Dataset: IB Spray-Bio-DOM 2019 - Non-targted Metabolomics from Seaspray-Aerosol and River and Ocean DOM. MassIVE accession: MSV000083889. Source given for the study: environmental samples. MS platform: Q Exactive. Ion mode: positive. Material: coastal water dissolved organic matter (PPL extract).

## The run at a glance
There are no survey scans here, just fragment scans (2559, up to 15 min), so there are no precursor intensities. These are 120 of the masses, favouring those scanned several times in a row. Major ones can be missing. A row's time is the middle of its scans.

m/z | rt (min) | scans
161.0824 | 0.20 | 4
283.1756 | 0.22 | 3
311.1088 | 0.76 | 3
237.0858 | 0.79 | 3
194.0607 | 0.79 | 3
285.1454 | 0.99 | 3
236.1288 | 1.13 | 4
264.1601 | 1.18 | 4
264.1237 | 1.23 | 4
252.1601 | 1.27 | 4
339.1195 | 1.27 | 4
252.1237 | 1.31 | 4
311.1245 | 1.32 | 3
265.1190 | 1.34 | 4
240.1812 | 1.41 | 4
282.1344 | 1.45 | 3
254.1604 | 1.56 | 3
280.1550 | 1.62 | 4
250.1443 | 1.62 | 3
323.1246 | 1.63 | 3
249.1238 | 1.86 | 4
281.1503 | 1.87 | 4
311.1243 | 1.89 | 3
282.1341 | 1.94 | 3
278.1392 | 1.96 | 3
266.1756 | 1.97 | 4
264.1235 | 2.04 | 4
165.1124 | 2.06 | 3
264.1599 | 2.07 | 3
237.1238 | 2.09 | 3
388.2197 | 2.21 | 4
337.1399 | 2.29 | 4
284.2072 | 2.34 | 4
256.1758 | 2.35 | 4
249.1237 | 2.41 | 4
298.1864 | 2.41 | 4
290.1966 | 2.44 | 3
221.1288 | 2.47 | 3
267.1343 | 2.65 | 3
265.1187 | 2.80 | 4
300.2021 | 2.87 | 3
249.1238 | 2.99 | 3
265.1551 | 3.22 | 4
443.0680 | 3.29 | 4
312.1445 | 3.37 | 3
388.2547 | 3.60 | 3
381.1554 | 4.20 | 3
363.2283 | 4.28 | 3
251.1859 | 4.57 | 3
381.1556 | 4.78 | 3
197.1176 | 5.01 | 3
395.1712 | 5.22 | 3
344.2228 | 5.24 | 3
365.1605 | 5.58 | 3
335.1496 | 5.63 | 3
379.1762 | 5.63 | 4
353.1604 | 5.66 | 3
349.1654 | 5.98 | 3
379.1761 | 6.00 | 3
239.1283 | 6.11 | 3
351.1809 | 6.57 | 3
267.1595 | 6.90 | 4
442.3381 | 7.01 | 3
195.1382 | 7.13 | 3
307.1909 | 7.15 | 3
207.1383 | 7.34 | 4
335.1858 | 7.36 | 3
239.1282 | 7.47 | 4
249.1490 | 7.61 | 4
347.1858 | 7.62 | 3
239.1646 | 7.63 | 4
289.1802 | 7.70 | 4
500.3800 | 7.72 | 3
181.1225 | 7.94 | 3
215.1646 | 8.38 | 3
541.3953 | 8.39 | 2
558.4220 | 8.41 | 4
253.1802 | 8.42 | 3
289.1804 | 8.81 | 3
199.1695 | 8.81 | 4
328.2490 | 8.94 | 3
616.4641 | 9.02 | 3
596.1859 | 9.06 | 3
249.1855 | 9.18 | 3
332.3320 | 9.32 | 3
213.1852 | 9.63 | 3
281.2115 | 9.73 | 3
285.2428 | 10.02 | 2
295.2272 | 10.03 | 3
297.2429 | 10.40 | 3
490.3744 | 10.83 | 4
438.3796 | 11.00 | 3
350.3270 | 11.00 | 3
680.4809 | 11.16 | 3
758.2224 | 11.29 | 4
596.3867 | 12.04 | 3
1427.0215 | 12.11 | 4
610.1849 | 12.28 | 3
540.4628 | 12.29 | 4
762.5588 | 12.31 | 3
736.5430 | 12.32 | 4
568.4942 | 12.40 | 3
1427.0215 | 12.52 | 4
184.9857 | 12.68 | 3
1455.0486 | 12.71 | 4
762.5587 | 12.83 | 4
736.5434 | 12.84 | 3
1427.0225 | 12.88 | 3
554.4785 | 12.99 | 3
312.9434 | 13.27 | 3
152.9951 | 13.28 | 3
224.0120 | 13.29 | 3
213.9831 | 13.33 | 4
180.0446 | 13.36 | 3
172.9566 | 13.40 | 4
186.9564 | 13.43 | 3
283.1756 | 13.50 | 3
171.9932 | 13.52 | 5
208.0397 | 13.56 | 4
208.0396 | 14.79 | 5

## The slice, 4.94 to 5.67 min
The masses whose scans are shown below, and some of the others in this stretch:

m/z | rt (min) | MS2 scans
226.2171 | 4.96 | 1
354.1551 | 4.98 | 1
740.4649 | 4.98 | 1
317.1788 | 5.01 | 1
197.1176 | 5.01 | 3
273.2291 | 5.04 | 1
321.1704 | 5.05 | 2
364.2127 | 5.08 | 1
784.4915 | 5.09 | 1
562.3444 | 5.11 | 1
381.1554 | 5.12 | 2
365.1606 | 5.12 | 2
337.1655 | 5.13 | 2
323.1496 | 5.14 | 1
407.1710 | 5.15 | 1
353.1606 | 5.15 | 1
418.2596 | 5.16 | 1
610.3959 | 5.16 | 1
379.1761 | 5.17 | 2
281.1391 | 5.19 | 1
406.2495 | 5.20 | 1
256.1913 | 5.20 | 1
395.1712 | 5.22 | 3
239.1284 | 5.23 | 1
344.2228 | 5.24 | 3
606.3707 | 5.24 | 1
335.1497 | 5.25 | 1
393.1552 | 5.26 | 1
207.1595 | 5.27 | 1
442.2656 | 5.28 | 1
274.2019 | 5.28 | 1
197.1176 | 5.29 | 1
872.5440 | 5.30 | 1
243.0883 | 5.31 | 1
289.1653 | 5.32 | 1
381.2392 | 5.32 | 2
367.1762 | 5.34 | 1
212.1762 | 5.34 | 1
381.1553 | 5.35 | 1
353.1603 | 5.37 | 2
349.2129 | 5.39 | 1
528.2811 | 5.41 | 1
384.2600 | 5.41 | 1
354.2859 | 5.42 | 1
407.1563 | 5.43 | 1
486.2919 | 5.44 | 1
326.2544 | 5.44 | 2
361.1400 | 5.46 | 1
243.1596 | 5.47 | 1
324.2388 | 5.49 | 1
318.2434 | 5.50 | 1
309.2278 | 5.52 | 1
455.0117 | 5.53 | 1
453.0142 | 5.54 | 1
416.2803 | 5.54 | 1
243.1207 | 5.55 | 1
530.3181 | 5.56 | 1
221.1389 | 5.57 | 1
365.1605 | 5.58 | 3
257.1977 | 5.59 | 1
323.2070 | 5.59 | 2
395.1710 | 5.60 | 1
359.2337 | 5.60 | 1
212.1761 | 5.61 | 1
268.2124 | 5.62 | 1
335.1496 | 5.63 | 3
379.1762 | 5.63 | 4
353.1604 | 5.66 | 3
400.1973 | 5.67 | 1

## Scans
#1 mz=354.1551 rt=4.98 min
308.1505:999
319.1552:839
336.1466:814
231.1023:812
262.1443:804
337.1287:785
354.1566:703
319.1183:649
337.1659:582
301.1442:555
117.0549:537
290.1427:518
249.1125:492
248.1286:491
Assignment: Composition C17H24NO7+; not identified further.
Annotated peaks:
- 117.0549 C5H9O3+
- 231.1023 C14H15O3+ (loss of C3H9NO4)
- 248.1286 C14H18NO3+ (loss of C3H6O4)
- 249.1125 C14H17O4+ (loss of C3H7NO3)
- 262.1443 C15H20NO3+ (loss of C2H4O4)
- 308.1505 C16H22NO5+ (loss of CH2O2)
- 319.1183 C17H19O6+ (loss of H2O + NH3)
- 337.1287 C17H21O7+ (loss of NH3)
- 354.1566 C17H24NO7+ precursor

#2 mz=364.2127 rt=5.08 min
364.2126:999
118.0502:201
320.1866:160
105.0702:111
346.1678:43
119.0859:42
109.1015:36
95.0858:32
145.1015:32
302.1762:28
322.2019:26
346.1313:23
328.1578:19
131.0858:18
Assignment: Neutral losses: C2H2O to 322.2019. Candidate ion formulas, none certain: C20H30NO5+, score 0.69. Assuming C20H30NO5+: assigned ions: 322.2019 C18H28NO4+, 320.1866 C18H26NO4+, 302.1762 C18H24NO3+, 145.1015 C11H13+, 131.0858 C10H11+, 119.0859 C9H11+, 118.0502 C4H8NO3+, 109.1015 C8H13+, 105.0702 C8H9+, 95.0858 C7H11+. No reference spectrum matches.

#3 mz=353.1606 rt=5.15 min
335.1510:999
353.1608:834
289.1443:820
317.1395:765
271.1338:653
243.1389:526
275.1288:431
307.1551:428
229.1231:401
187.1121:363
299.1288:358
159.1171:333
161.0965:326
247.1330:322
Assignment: Ion C18H25O7+, likely [M+H]+ of C18H24O7; structure open.
Annotated peaks:
- 159.1171 C12H15+ (loss of C6H10O7)
- 161.0965 C11H13O+ (loss of C7H12O6)
- 187.1121 C13H15O+ (loss of C5H10O6)
- 229.1231 C15H17O2+ (loss of C3H8O5)
- 243.1389 C16H19O2+ (loss of C2H6O5)
- 247.1330 C15H19O3+ (loss of C3H6O4)
- 271.1338 C17H19O3+
- 275.1288 C16H19O4+ (loss of C2H6O3)
- 289.1443 C17H21O4+ (loss of CH2O2 + H2O)
- 299.1288 C18H19O4+ (loss of 3 H2O)
- 307.1551 C17H23O5+ (loss of CH2O2)
- 317.1395 C18H21O5+ (loss of 2 H2O)
- 353.1608 C18H25O7+ precursor

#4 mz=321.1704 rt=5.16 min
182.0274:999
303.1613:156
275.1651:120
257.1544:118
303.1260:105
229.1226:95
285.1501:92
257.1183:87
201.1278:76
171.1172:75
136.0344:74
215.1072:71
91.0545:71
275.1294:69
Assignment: Best ion formula, uncertain: C18H25O5+. Some main peaks are unassigned, so the spectrum may be mixed.

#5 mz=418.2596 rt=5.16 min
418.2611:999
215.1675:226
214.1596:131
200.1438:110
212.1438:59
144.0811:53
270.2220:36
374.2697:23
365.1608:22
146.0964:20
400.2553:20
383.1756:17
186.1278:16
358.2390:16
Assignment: Ion C24H36NO5+, likely [M+H]+ of C24H35NO5; structure open.
Annotated peaks:
- 144.0811 C10H10N+
- 146.0964 C10H12N+
- 186.1278 C13H16N+
- 200.1438 C14H18N+
- 212.1438 C15H18N+
- 214.1596 C15H20N+
- 215.1675 C15H21N+•
- 270.2220 C19H28N+ (loss of C5H8O5)
- 358.2390 C22H32NO3+ (loss of C2H4O2)
- 374.2697 C23H36NO3+ (loss of CO2)
- 418.2611 C24H36NO5+ precursor

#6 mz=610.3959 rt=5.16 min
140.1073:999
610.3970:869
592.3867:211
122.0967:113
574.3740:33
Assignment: Best ion formula, uncertain: C33H56NO9+.
Annotated peaks:
- 122.0967 C8H12N+
- 140.1073 C8H14NO+
- 592.3867 C33H54NO8+ (loss of H2O)
- 610.3970 C33H56NO9+ precursor

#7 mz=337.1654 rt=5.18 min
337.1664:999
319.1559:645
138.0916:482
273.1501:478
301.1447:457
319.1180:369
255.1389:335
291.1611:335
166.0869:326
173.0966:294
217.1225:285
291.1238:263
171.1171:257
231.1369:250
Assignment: Ion C18H25O6+, likely [M+H]+ of C18H24O6; structure open.
Annotated peaks:
- 171.1171 C13H15+ (loss of C5H10O6)
- 173.0966 C12H13O+ (loss of C6H12O5)
- 217.1225 C14H17O2+ (loss of C4H8O4)
- 255.1389 C17H19O2+
- 291.1238 C16H19O5+ (loss of C2H6O)
- 301.1447 C18H21O4+ (loss of 2 H2O)
- 337.1664 C18H25O6+ precursor

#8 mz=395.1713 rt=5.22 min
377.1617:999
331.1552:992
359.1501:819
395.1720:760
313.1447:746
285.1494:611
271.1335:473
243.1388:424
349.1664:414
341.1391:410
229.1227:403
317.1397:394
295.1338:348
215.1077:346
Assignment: Ion C20H27O8+, likely [M+H]+ of C20H26O8; structure open.
Annotated peaks:
- 215.1077 C14H15O2+ (loss of C6H12O6)
- 229.1227 C15H17O2+ (loss of C5H10O6)
- 243.1388 C16H19O2+ (loss of C4H8O6)
- 271.1335 C17H19O3+ (loss of C3H8O5)
- 285.1494 C18H21O3+ (loss of C2H6O5)
- 295.1338 C19H19O3+
- 313.1447 C19H21O4+
- 317.1397 C18H21O5+ (loss of C2H6O3)
- 331.1552 C19H23O5+ (loss of CH2O2 + H2O)
- 341.1391 C20H21O5+ (loss of 3 H2O)
- 349.1664 C19H25O6+ (loss of CH2O2)
- 359.1501 C20H23O6+ (loss of 2 H2O)
- 395.1720 C20H27O8+ precursor

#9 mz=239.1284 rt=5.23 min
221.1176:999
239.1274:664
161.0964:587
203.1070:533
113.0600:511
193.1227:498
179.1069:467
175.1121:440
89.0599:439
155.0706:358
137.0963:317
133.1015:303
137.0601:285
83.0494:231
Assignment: Composition C13H19O4+; not identified further. This scan alone may not settle the call.
Annotated peaks:
- 83.0494 C5H7O+ (loss of C8H12O3)
- 89.0599 C4H9O2+ (loss of C9H10O2)
- 113.0600 C6H9O2+ (loss of C7H10O2)
- 133.1015 C10H13+ (loss of C3H6O4)
- 137.0601 C8H9O2+ (loss of C5H10O2)
- 137.0963 C9H13O+ (loss of C4H6O3)
- 155.0706 C8H11O3+ (loss of C5H8O)
- 161.0964 C11H13O+ (loss of C2H6O3)
- 175.1121 C12H15O+ (loss of CH2O2 + H2O)
- 179.1069 C11H15O2+ (loss of C2H4O2)
- 193.1227 C12H17O2+ (loss of CH2O2)
- 203.1070 C13H15O2+ (loss of 2 H2O)
- 221.1176 C13H17O3+ (loss of H2O)
- 239.1274 C13H19O4+ precursor

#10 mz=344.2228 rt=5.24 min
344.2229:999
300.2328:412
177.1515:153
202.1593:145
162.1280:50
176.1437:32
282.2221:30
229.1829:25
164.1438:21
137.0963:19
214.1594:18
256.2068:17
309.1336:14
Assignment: Ion C21H30NO3+, likely [M+H]+ of C21H29NO3; structure open.
Annotated peaks:
- 137.0963 C9H13O+
- 162.1280 C11H16N+ (loss of C10H14O3)
- 164.1438 C11H18N+ (loss of C10H12O3)
- 176.1437 C12H18N+ (loss of C9H12O3)
- 177.1515 C12H19N+•
- 202.1593 C14H20N+ (loss of C7H10O3)
- 214.1594 C15H20N+ (loss of C6H10O3)
- 256.2068 C18H26N+ (loss of C3H4O3)
- 282.2221 C20H28N+ (loss of CH2O3)
- 300.2328 C20H30NO+ (loss of CO2)
- 344.2229 C21H30NO3+ precursor

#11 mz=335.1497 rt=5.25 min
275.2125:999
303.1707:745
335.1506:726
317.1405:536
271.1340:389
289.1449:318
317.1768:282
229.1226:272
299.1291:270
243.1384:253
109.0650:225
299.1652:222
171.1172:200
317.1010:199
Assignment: Ion C18H23O6+, likely [M+H]+ of C18H22O6; structure open.
Annotated peaks:
- 109.0650 C7H9O+
- 171.1172 C13H15+ (loss of C5H8O6)
- 229.1226 C15H17O2+ (loss of C3H6O4)
- 243.1384 C16H19O2+ (loss of C2H4O4)
- 271.1340 C17H19O3+ (loss of CH2O2 + H2O)
- 289.1449 C17H21O4+ (loss of CH2O2)
- 299.1291 C18H19O4+ (loss of 2 H2O)
- 335.1506 C18H23O6+ precursor

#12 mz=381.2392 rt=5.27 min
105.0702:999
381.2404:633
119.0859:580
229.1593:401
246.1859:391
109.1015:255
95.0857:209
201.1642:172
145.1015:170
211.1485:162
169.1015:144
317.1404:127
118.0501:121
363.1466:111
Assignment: By mass alone: 169.1015 C13H13+, 145.1015 C11H13+, 119.0859 C9H11+, 118.0501 C4H8NO3+, 109.1015 C8H13+, 105.0702 C8H9+, 95.0857 C7H11+. Candidate ion formulas, none certain: C20H33N2O5+, score 0.41. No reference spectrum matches.

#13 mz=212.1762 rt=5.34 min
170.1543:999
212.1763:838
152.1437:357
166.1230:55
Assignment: Ion C11H22N3O+, likely [M+H]+ of C11H21N3O; structure open.
Annotated peaks:
- 152.1437 C10H18N+ (loss of CH4N2O)
- 166.1230 C10H16NO+ (loss of CH6N2)
- 170.1543 C10H20NO+ (loss of CH2N2)
- 212.1763 C11H22N3O+ precursor

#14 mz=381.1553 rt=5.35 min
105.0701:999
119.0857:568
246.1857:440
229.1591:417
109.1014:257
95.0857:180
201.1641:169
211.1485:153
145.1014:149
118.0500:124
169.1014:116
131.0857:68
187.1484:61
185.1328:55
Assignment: Ion C19H25O8+, likely [M+H]+ of C19H24O8; structure open.
Annotated peaks:
- 95.0857 C7H11+
- 105.0701 C8H9+
- 109.1014 C8H13+
- 119.0857 C9H11+
- 131.0857 C10H11+
- 145.1014 C11H13+
- 169.1014 C13H13+
- 185.1328 C14H17+ (loss of C5H8O8)
- 187.1484 C14H19+ (loss of C5H6O8)
- 201.1641 C15H21+ (loss of C4H4O8)
- 211.1485 C16H19+ (loss of C3H6O8)
- 229.1591 C16H21O+ (loss of C3H4O7)

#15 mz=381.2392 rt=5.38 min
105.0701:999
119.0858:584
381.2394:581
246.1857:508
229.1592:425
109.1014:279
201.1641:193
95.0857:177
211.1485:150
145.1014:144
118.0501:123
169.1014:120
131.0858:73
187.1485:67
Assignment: C20H33N2O5+ fits the precursor's mass; [M+H]+ of C20H32N2O5. Structure not assigned.
Annotated peaks:
- 95.0857 C7H11+
- 105.0701 C8H9+
- 109.1014 C8H13+
- 118.0501 C4H8NO3+
- 119.0858 C9H11+
- 131.0858 C10H11+
- 145.1014 C11H13+
- 169.1014 C13H13+
- 187.1485 C14H19+ (loss of C6H14N2O5)
- 201.1641 C15H21+ (loss of C5H12N2O5)
- 229.1592 C16H21O+ (loss of C4H12N2O4)
- 246.1857 C16H24NO+ (loss of C4H9NO4)
- 381.2394 C20H33N2O5+ precursor

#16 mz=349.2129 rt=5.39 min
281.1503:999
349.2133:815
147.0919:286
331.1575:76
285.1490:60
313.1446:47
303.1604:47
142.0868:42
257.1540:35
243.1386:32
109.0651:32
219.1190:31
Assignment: Best ion formula, uncertain: C19H29N2O4+.
Annotated peaks:
- 142.0868 C7H12NO2+
- 147.0919 C9H11N2+
- 281.1503 C14H21N2O4+ (loss of C5H8)
- 285.1490 C18H21O3+
- 303.1604 C18H23O4+ (loss of CH6N2)
- 349.2133 C19H29N2O4+ precursor

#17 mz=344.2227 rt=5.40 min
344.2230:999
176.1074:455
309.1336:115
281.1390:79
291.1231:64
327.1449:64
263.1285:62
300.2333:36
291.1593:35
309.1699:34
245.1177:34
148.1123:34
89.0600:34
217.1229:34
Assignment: Ion C21H30NO3+, likely [M+H]+ of C21H29NO3; structure open.
Annotated peaks:
- 148.1123 C10H14N+ (loss of C11H16O3)
- 176.1074 C11H14NO+ (loss of C10H16O2)
- 217.1229 C14H17O2+ (loss of C7H13NO)
- 245.1177 C15H17O3+ (loss of C6H13N)
- 300.2333 C20H30NO+ (loss of CO2)
- 344.2230 C21H30NO3+ precursor

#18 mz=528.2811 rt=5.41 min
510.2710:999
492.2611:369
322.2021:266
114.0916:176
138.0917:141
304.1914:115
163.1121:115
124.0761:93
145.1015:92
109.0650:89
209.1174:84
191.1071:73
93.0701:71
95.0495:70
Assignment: Composition C26H42NO10+; not identified further.
Annotated peaks:
- 93.0701 C7H9+
- 95.0495 C6H7O+
- 109.0650 C7H9O+
- 114.0916 C6H12NO+
- 124.0761 C7H10NO+
- 138.0917 C8H12NO+
- 145.1015 C11H13+
- 163.1121 C11H15O+
- 191.1071 C12H15O2+
- 209.1174 C12H17O3+
- 304.1914 C18H26NO3+
- 322.2021 C18H28NO4+
- 492.2611 C26H38NO8+ (loss of 2 H2O)
- 510.2710 C26H40NO9+ (loss of H2O)

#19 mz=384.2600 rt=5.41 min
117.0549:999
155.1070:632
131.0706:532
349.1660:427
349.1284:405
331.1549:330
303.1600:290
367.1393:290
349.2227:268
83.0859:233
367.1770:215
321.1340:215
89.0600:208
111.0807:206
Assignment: Ion C17H38NO8+, likely [M+NH4]+ of C17H34O8; structure open. This scan alone may not settle the call.
Annotated peaks:
- 83.0859 C6H11+
- 89.0600 C4H9O2+
- 111.0807 C7H11O+
- 117.0549 C5H9O3+
- 131.0706 C6H11O3+
- 155.1070 C9H15O2+
- 349.2227 C17H33O7+ (loss of H2O + NH3)

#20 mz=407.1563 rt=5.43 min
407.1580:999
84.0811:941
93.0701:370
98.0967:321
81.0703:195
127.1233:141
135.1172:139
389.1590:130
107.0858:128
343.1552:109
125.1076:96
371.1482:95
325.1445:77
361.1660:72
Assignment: By mass alone: 135.1172 C10H15+, 127.1233 C7H15N2+, 125.1076 C7H13N2+, 107.0858 C8H11+, 98.0967 C6H12N+, 93.0701 C7H9+, 84.0811 C5H10N+, 81.0703 C6H9+. No formula scored well. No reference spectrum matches.

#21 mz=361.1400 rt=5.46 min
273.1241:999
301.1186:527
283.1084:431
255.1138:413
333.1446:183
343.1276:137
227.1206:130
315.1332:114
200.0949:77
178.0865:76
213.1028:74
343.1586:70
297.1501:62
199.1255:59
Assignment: Ion C18H21N2O6+, likely [M+H]+ of C18H20N2O6; structure open.
Chance of each structure for C18H20N2O6 [M+H]+:
- CC1=C(CCC(=O)O)C(=Cc2[nH]c(C=O)c(C)c2CCC(=O)O)NC1=O (in silico) 9%
- Cc1c(-c2[nH]c(C=O)c(CCC(=O)O)c2C)[nH]c(C=O)c1CCC(=O)O (in silico) 3%
- Cc1c(C=O)[nH]c(-c2[nH]c(C=O)c(C)c2CCC(=O)O)c1CCC(=O)O (in silico) 3%
- not listed 85%
Annotated peaks:
- 178.0865 C10H12NO2+ (loss of C8H9NO4)
- 213.1028 C13H13N2O+ (loss of C5H8O5)
- 255.1138 C15H15N2O2+ (loss of C3H6O4)
- 273.1241 C15H17N2O3+ (loss of C3H4O3)
- 283.1084 C16H15N2O3+ (loss of C2H6O3)
- 301.1186 C16H17N2O4+ (loss of C2H4O2)
- 333.1446 C17H21N2O5+ (loss of CO)

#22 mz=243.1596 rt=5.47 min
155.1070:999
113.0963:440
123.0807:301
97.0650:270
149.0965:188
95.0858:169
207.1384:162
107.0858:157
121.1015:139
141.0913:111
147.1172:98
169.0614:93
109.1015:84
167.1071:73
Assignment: Ion C13H23O4+, likely [M+H]+ of C13H22O4; structure open.
Annotated peaks:
- 95.0858 C7H11+ (loss of C6H12O4)
- 97.0650 C6H9O+ (loss of C7H14O3)
- 107.0858 C8H11+ (loss of C5H12O4)
- 109.1015 C8H13+ (loss of C5H10O4)
- 113.0963 C7H13O+ (loss of C6H10O3)
- 121.1015 C9H13+ (loss of C4H10O4)
- 123.0807 C8H11O+ (loss of C5H12O3)
- 141.0913 C8H13O2+ (loss of C5H10O2)
- 147.1172 C11H15+
- 149.0965 C10H13O+
- 155.1070 C9H15O2+ (loss of C4H8O2)
- 167.1071 C10H15O2+ (loss of C3H8O2)
- 207.1384 C13H19O2+ (loss of 2 H2O)

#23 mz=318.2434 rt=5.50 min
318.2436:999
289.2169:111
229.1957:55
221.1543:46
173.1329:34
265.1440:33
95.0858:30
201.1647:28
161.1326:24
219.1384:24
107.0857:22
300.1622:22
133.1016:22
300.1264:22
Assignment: Ion C20H32NO2+, likely [M+H]+ of C20H31NO2; structure open.
Annotated peaks:
- 95.0858 C7H11+
- 107.0857 C8H11+
- 133.1016 C10H13+ (loss of C10H19NO2)
- 161.1326 C12H17+ (loss of C8H15NO2)
- 173.1329 C13H17+ (loss of C7H15NO2)
- 201.1647 C15H21+ (loss of C5H11NO2)
- 219.1384 C14H19O2+ (loss of C6H13N)
- 221.1543 C14H21O2+ (loss of C6H11N)
- 229.1957 C17H25+ (loss of C3H7NO2)
- 289.2169 C19H29O2+ (loss of CH3N)
- 318.2436 C20H32NO2+ precursor

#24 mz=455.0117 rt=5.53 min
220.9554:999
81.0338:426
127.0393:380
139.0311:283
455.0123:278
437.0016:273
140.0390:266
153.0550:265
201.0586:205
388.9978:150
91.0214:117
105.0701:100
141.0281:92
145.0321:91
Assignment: Neutral losses: H2O to 437.0016. By mass alone: 153.0550 C8H9O3+, 127.0393 C6H7O3+, 105.0701 C8H9+, 81.0338 C5H5O+. No formula scored well. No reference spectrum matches.

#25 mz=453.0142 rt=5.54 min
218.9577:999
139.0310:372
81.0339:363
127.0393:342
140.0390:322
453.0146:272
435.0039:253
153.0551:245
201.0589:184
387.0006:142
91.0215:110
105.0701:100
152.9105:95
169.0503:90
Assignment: Neutral losses: H2O to 435.0039. By mass alone: 153.0551 C8H9O3+, 127.0393 C6H7O3+, 105.0701 C8H9+, 81.0339 C5H5O+. No formula scored well. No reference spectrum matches.

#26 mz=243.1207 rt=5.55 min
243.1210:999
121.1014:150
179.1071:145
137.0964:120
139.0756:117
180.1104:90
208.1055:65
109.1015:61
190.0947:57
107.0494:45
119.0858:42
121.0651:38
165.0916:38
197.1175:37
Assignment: Ion C10H20NaO5+, likely [M+Na]+ of C10H20O5; structure open. Another ion of the same compound would help confirm this.
Annotated peaks:
- 107.0494 C7H7O+
- 109.1015 C8H13+
- 119.0858 C9H11+
- 121.0651 C8H9O+
- 121.1014 C9H13+
- 137.0964 C9H13O+
- 139.0756 C8H11O2+
- 165.0916 C10H13O2+
- 243.1210 C10H20NaO5+ precursor

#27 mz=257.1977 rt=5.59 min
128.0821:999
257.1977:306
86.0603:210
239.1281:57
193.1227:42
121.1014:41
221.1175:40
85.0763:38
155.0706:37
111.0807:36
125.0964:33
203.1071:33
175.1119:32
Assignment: Ion C12H25N4O2+, likely [M+H]+ of C12H24N4O2; structure open.
Annotated peaks:
- 86.0603 C4H8NO+ (loss of C8H17N3O)
- 121.1014 C9H13+ (loss of C3H12N4O2)
- 128.0821 C5H10N3O+ (loss of C7H15NO)
- 257.1977 C12H25N4O2+ precursor

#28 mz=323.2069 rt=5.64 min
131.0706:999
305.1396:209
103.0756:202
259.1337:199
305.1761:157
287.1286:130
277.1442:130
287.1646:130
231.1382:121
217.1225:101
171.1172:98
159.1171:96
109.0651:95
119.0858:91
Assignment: Best ion formula, uncertain: C15H31O7+.
Annotated peaks:
- 103.0756 C5H11O2+
- 109.0651 C7H9O+
- 119.0858 C9H11+
- 131.0706 C6H11O3+ (loss of C9H20O4)
- 159.1171 C12H15+
- 171.1172 C13H15+

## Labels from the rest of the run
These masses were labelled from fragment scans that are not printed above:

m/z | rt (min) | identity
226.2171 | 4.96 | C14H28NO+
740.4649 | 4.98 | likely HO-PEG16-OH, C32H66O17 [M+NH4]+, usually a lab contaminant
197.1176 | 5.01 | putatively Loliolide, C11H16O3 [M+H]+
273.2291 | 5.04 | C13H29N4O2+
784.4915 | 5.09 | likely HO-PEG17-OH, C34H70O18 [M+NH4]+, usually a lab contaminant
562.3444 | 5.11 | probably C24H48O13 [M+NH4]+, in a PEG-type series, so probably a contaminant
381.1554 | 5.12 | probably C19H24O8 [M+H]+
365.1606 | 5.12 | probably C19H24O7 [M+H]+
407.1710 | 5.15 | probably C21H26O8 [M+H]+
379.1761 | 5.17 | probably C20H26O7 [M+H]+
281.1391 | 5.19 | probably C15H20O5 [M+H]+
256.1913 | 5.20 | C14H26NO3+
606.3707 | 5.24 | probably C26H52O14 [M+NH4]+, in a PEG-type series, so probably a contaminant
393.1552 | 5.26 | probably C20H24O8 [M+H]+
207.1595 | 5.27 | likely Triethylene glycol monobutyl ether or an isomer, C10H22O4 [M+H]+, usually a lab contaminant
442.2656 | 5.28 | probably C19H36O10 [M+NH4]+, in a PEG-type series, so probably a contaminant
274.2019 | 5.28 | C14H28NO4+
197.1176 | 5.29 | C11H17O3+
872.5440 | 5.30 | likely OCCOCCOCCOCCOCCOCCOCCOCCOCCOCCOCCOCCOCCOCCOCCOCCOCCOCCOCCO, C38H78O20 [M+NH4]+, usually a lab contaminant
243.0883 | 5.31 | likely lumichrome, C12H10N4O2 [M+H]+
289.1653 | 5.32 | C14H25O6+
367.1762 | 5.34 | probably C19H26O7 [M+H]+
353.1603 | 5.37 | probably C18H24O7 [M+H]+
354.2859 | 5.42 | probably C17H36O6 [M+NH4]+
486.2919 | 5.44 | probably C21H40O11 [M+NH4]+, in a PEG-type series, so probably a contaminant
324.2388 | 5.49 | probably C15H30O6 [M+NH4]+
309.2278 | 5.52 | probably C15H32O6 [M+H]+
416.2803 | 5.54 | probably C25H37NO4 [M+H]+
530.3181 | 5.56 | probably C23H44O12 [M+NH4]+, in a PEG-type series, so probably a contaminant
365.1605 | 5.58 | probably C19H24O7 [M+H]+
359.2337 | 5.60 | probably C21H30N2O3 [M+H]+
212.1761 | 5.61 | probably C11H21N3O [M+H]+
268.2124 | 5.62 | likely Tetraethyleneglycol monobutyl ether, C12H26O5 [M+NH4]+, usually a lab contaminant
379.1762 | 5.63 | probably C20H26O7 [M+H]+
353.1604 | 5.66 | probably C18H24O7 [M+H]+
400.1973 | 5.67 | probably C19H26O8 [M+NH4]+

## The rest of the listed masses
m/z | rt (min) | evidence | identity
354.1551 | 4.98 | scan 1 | C17H24NO7+
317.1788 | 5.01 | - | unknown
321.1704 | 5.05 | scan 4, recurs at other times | tentatively C18H25O5+ (the spectrum may be mixed) (perhaps background, or a peak's tail)
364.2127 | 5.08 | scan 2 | unknown
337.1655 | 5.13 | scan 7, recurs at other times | probably C18H24O6 [M+H]+ (perhaps background, or a peak's tail)
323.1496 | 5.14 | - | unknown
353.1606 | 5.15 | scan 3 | probably C18H24O7 [M+H]+
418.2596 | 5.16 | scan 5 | probably C24H35NO5 [M+H]+
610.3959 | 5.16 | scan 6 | tentatively C33H56NO9+
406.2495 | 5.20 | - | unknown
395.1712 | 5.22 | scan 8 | probably C20H26O8 [M+H]+
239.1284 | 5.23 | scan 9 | probably C13H19O4+
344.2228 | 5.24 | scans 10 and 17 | probably C21H29NO3 [M+H]+
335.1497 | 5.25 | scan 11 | probably C18H22O6 [M+H]+
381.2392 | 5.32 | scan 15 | probably C20H32N2O5 [M+H]+
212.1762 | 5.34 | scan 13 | probably C11H21N3O [M+H]+
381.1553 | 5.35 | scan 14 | probably C19H24O8 [M+H]+
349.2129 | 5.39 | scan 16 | tentatively C19H29N2O4+
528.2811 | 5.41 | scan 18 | C26H42NO10+
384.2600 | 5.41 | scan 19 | probably C17H34O8 [M+NH4]+
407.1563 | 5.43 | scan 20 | unknown
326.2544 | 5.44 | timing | probably [M+NH4]+ of the molecule that gives 309.2278 (C15H32O6)
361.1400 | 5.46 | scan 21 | probably C18H20N2O6 [M+H]+
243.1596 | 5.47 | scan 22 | probably C13H22O4 [M+H]+
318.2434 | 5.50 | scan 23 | probably C20H31NO2 [M+H]+
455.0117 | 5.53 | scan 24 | unknown
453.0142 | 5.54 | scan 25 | unknown
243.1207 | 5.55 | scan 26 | probably C10H20O5 [M+Na]+
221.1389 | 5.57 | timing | probably [M+H]+ of the molecule that gives 243.1207 (C10H20O5)
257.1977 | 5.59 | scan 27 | probably C12H24N4O2 [M+H]+
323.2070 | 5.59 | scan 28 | tentatively C15H31O7+
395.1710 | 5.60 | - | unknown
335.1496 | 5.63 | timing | probably [M+H-H2O]+ of the molecule that gives 353.1604 (C18H24O7)

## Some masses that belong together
- At 5.52 min, 2 masses probably come from one molecule, C15H32O6: 309.2278 [M+H]+ and 326.2544 [M+NH4]+.
- At 5.55 min, 2 masses probably come from one molecule, C10H20O5: 243.1207 [M+Na]+ and 221.1389 [M+H]+.
- At 5.66 min, 2 masses probably come from one molecule, C18H24O7: 353.1604 [M+H]+ and 335.1496 [M+H-H2O]+.